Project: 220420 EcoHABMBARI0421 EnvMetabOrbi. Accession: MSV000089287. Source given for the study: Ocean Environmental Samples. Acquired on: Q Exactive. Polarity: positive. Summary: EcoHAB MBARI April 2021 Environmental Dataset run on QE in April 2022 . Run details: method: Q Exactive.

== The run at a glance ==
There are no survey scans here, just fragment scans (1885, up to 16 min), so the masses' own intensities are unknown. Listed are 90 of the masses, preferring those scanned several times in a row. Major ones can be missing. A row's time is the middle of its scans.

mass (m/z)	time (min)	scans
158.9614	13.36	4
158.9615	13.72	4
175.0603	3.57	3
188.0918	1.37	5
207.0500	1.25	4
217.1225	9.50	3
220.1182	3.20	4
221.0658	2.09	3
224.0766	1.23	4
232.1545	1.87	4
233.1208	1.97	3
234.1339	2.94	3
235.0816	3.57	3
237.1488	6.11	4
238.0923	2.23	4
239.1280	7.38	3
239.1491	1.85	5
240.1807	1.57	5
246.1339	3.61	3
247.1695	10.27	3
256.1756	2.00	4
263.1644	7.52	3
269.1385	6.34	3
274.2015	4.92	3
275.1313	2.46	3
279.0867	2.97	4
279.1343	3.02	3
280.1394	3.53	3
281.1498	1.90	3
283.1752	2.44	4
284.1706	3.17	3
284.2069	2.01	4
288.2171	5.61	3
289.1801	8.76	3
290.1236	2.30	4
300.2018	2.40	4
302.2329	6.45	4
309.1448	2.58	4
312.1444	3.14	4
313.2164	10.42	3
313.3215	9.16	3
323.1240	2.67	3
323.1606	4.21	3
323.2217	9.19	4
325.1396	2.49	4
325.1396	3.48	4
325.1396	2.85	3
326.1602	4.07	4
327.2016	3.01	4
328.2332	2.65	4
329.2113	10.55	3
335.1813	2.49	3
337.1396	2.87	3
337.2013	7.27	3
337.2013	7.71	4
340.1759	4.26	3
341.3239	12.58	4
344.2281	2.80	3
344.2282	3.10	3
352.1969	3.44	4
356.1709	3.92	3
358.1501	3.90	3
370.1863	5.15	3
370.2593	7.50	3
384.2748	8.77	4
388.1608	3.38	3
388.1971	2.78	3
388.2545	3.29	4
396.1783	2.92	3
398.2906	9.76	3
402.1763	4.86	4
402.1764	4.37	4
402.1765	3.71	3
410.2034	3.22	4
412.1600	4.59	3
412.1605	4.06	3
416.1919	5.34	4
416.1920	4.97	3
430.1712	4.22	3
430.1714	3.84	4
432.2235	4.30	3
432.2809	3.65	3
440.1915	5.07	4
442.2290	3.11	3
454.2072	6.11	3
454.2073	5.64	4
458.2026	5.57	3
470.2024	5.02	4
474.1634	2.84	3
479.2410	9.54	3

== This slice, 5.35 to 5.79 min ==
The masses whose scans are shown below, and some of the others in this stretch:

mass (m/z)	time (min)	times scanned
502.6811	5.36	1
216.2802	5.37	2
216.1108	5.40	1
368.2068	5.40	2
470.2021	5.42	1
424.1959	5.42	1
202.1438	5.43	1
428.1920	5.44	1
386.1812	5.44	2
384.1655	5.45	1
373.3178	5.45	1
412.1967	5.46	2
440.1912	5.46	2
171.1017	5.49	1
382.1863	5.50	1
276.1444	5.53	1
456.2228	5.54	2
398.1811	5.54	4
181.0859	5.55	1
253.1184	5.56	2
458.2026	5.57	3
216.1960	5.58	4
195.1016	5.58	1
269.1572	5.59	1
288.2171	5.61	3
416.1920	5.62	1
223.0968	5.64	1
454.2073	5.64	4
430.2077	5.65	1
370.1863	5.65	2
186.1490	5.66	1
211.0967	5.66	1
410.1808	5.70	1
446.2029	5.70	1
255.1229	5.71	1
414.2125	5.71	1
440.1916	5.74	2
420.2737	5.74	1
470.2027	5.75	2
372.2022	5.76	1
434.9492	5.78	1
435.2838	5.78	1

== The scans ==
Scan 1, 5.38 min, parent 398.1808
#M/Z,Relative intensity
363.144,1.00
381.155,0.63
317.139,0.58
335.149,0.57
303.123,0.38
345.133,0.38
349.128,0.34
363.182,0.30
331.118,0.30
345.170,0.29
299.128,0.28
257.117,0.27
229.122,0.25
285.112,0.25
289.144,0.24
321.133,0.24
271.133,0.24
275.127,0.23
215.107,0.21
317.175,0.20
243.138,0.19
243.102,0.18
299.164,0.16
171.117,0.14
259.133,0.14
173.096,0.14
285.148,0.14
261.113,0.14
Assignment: Likely formula C19H24O8 ([M+NH4]+, ion C19H28NO8+). Estimated probability 0.99.

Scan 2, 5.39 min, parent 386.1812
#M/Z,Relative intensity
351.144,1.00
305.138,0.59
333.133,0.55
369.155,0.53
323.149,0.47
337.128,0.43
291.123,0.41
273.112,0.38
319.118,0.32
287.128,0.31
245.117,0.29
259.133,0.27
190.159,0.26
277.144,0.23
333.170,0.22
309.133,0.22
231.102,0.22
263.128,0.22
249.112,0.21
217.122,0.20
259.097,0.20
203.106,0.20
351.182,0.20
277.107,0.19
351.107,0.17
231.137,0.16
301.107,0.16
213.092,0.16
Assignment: Peaks explained: 369.155 C18H25O8+, 351.144 C18H23O7+, 333.133 C18H21O6+, 305.138 C17H21O5+. Ion formula C18H28NO8+; adduct and structure open. Estimated probability 1.00.

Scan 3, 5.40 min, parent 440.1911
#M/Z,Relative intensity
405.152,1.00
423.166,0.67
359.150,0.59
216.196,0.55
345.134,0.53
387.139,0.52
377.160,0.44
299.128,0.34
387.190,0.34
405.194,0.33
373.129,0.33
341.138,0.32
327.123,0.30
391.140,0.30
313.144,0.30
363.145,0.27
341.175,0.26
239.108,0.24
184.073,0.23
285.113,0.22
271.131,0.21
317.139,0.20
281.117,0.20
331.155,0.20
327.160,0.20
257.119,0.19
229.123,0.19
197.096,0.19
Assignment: Fragment formulas: 423.166 C21H27O9+, 377.160 C20H25O7+, 359.150 C20H23O6+, 345.134 C19H21O6+. Ion formula C21H30NO9+; adduct and structure open. Estimated probability 1.00.

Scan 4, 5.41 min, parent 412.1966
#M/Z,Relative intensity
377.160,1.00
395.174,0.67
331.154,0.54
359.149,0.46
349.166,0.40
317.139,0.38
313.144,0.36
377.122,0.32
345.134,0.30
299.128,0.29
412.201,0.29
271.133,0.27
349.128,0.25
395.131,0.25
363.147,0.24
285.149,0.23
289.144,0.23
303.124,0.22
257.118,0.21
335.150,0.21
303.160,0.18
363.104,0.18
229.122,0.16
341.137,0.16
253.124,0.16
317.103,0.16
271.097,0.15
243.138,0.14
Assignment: Assigned ions: 377.160 C20H25O7+, 359.149 C20H23O6+, 349.166 C19H25O6+, 331.154 C19H23O5+. Likely formula C20H26O8 ([M+NH4]+, ion C20H30NO8+). Estimated probability 0.99.

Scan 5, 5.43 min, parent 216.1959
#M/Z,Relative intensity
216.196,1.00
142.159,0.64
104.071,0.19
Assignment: Fragments: 142.159 C9H20N+, 104.071 C4H10NO2+. Likely formula C12H25NO2 ([M+H]+, ion C12H26NO2+). Estimated probability 0.99. Likely class: Carboxylic acids and derivatives.

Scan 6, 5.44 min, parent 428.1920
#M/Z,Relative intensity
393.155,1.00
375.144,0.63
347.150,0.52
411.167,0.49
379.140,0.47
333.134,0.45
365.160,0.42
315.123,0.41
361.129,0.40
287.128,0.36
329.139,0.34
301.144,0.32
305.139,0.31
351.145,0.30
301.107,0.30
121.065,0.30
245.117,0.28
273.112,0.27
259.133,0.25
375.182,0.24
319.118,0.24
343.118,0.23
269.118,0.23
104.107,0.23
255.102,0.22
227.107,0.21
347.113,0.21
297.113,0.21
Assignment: Fragment formulas: 393.155 C20H25O8+, 375.144 C20H23O7+, 347.150 C19H23O6+. Ion formula C20H30NO9+; adduct and structure open. Estimated probability 1.00.

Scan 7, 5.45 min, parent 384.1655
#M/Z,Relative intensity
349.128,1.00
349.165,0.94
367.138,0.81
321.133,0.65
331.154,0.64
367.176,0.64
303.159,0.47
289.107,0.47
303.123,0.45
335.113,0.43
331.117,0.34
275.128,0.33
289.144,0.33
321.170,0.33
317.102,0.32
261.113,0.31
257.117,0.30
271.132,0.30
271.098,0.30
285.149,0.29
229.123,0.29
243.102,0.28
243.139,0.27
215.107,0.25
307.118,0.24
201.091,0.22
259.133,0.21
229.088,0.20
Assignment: Fragment formulas: 367.138 C18H23O8+, 349.128 C18H21O7+. Likely formula C18H22O8 ([M+NH4]+, ion C18H26NO8+). Estimated probability 0.96.

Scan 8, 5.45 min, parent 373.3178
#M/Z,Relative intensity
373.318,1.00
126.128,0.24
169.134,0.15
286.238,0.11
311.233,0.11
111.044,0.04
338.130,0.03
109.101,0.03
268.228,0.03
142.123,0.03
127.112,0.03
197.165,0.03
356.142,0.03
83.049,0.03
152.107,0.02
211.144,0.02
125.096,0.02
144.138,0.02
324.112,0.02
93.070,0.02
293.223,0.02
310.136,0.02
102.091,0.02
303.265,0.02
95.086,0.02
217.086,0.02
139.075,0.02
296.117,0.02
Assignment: Small ions: 169.134 C9H17N2O+, 142.123 C8H16NO+, 126.128 C8H16N+, 111.044 C6H7O2+, 109.101 C8H13+. Ranked ion formulas (unconfirmed): C19H41N4O3+ 0.18. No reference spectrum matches.

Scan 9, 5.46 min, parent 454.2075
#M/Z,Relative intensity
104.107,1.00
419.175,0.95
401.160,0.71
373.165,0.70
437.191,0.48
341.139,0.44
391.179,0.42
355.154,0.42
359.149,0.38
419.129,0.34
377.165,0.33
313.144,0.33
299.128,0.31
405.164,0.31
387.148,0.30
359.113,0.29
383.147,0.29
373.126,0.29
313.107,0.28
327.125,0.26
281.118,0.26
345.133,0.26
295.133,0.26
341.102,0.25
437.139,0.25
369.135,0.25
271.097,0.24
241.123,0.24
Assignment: Assigned ions: 401.160 C22H25O7+, 373.165 C21H25O6+, 341.139 C20H21O5+. Ion formula C22H32NO9+; adduct and structure open. Estimated probability 0.99.

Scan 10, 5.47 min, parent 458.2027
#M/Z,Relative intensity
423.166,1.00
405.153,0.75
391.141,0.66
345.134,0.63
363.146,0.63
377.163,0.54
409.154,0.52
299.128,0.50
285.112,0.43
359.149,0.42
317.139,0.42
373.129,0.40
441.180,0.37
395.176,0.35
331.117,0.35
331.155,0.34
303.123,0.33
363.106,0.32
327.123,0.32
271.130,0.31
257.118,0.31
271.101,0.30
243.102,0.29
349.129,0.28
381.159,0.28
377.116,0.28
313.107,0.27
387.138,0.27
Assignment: Likely formula C21H28O10 ([M+NH4]+, ion C21H32NO10+). Estimated probability 0.97.

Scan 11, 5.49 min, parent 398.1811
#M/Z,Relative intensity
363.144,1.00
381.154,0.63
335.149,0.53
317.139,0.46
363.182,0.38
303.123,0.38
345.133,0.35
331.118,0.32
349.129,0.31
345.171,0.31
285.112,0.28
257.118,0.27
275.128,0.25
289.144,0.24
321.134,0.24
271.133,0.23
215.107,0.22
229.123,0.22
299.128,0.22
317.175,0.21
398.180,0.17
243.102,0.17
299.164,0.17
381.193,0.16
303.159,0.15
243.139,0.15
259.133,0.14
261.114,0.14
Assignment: Fragment formulas: 381.154 C19H25O8+, 363.144 C19H23O7+, 335.149 C18H23O6+, 317.139 C18H21O5+. Likely formula C19H24O8 ([M+NH4]+, ion C19H28NO8+). Estimated probability 0.99.

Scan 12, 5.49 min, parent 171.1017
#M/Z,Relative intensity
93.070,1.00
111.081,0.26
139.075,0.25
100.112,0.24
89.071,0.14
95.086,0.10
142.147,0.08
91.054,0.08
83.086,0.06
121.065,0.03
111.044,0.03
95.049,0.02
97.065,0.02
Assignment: Neutral losses: CH4O to 139.075, C2H4O2 to 111.081. Fragments: 111.081 C7H11O+, 93.070 C7H9+. Likely formula C9H14O3 ([M+H]+, ion C9H15O3+). Estimated probability 0.87.

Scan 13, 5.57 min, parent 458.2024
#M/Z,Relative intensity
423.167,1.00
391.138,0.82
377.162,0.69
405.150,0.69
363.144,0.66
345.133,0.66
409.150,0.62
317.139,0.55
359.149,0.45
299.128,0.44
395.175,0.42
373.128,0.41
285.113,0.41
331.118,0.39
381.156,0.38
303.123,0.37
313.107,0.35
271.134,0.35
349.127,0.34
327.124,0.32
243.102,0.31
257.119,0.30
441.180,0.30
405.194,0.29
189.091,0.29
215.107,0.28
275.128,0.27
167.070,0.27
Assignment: Fragments: 409.150 C20H25O9+, 391.138 C20H23O8+, 363.144 C19H23O7+, 359.149 C20H23O6+, 345.133 C19H21O6+, 317.139 C18H21O5+. Likely formula C21H28O10 ([M+NH4]+, ion C21H32NO10+). Estimated probability 0.97.

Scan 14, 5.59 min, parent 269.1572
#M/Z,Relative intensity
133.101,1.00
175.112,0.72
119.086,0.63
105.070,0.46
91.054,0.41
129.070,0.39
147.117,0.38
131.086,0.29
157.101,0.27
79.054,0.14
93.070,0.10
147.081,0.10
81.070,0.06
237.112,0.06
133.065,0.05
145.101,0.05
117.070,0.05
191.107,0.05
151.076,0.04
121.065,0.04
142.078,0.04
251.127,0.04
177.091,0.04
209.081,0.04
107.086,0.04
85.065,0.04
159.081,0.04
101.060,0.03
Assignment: Ranked ion formulas (unconfirmed): C15H25O2S+ 0.63. Under C15H25O2S+: assigned ions: 175.112 C12H15O+, 133.101 C10H13+, 119.086 C9H11+, 105.070 C8H9+. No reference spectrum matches.

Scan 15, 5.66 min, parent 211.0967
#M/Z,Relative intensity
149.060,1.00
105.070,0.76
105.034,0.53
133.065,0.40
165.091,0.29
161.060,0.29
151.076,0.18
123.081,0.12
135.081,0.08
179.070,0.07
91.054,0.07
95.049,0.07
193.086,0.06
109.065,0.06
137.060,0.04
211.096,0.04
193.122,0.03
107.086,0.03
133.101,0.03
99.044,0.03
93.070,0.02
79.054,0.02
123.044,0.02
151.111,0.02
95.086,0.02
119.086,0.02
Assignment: Neutral losses: CH2O2 to 165.091, C2H4O2 to 151.076. Assigned ions: 165.091 C10H13O2+, 161.060 C10H9O2+, 149.060 C9H9O2+, 133.065 C9H9O+, 105.070 C8H9+, 105.034 C7H5O+. [M+H]+ of C11H14O4; best candidate, uncertain: 2-(2-Hydroxyethoxy)ethyl benzoate, O=C(OCCOCCO)c1ccccc1. Estimated probability 0.52. Likely class: Benzene and substituted derivatives.
Ranked candidates for C11H14O4 [M+H]+: 0.52 2-(2-Hydroxyethoxy)ethyl benzoate, O=C(OCCOCCO)c1ccccc1 | 0.48 other

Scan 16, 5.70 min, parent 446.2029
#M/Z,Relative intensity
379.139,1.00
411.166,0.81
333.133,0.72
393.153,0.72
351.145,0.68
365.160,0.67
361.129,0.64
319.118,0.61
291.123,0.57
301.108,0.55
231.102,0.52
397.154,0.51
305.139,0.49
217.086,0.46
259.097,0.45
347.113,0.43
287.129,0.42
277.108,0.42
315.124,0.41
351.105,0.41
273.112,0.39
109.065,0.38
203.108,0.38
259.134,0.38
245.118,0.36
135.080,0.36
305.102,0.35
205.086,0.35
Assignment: Neutral losses: H2O + NH3 to 411.166. Assigned product ions: 411.166 C20H27O9+, 379.139 C19H23O8+, 333.133 C18H21O6+. Likely formula C20H28O10 ([M+NH4]+, ion C20H32NO10+). Estimated probability 0.87.

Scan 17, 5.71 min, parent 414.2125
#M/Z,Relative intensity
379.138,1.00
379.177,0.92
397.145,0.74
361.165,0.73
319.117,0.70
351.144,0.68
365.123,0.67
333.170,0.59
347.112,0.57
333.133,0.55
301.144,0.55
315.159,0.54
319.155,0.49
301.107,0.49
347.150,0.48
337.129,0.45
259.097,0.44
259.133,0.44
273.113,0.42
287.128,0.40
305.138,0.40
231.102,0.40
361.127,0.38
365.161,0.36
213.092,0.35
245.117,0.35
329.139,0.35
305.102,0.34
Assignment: Assigned product ions: 379.177 C20H27O7+, 361.165 C20H25O6+, 319.117 C17H19O6+. Likely formula C20H28O8 ([M+NH4]+, ion C20H32NO8+). Estimated probability 0.94.

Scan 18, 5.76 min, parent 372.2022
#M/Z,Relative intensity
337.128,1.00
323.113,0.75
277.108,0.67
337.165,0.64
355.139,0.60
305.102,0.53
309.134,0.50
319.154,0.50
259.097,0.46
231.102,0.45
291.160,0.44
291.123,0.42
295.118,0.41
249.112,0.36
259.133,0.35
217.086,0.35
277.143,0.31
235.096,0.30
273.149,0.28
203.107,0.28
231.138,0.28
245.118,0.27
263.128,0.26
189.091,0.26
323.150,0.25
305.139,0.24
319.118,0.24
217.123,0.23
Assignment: Neutral losses: H2O + NH3 to 337.165. Peaks explained: 337.165 C18H25O6+, 319.154 C18H23O5+, 309.134 C16H21O6+, 291.160 C17H23O4+, 277.108 C15H17O5+, 259.097 C15H15O4+. Likely formula C18H26O7 ([M+NH4]+, ion C18H30NO7+). Estimated probability 0.93.

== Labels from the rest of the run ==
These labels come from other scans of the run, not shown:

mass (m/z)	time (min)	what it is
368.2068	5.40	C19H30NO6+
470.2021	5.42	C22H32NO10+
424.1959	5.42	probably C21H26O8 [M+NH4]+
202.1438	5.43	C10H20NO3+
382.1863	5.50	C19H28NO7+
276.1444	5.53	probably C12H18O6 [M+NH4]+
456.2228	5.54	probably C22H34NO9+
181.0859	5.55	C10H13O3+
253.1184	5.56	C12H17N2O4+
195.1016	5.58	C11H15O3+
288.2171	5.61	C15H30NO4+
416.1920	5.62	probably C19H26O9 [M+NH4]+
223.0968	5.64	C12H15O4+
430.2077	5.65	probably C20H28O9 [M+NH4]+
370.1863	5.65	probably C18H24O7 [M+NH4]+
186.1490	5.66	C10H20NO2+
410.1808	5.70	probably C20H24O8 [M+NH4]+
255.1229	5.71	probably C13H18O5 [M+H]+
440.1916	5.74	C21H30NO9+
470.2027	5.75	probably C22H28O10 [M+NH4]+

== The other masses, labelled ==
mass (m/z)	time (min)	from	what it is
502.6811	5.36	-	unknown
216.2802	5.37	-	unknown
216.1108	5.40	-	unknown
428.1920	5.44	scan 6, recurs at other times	C20H30NO9+ (perhaps background, or a peak's tail)
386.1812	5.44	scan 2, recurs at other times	C18H28NO8+ (perhaps background, or a peak's tail)
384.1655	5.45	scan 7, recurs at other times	probably C18H22O8 [M+NH4]+ (perhaps background, or a peak's tail)
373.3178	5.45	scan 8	unknown
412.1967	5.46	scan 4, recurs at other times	probably C20H26O8 [M+NH4]+ (perhaps background, or a peak's tail)
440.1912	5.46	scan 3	C21H30NO9+
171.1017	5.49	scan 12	probably C9H14O3 [M+H]+
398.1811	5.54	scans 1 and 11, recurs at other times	probably C19H24O8 [M+NH4]+ (perhaps background, or a peak's tail)
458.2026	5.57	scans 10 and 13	probably C21H28O10 [M+NH4]+
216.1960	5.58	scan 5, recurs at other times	probably C12H25NO2 [M+H]+ (perhaps background, or a peak's tail)
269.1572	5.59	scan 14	unknown
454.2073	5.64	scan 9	C22H32NO9+
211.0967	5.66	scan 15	tentatively 2-(2-Hydroxyethoxy)ethyl benzoate, C11H14O4 [M+H]+, usually a lab contaminant
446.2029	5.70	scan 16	probably C20H28O10 [M+NH4]+
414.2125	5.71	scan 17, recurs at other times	probably C20H28O8 [M+NH4]+ (perhaps background, or a peak's tail)
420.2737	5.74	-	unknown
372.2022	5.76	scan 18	probably C18H26O7 [M+NH4]+
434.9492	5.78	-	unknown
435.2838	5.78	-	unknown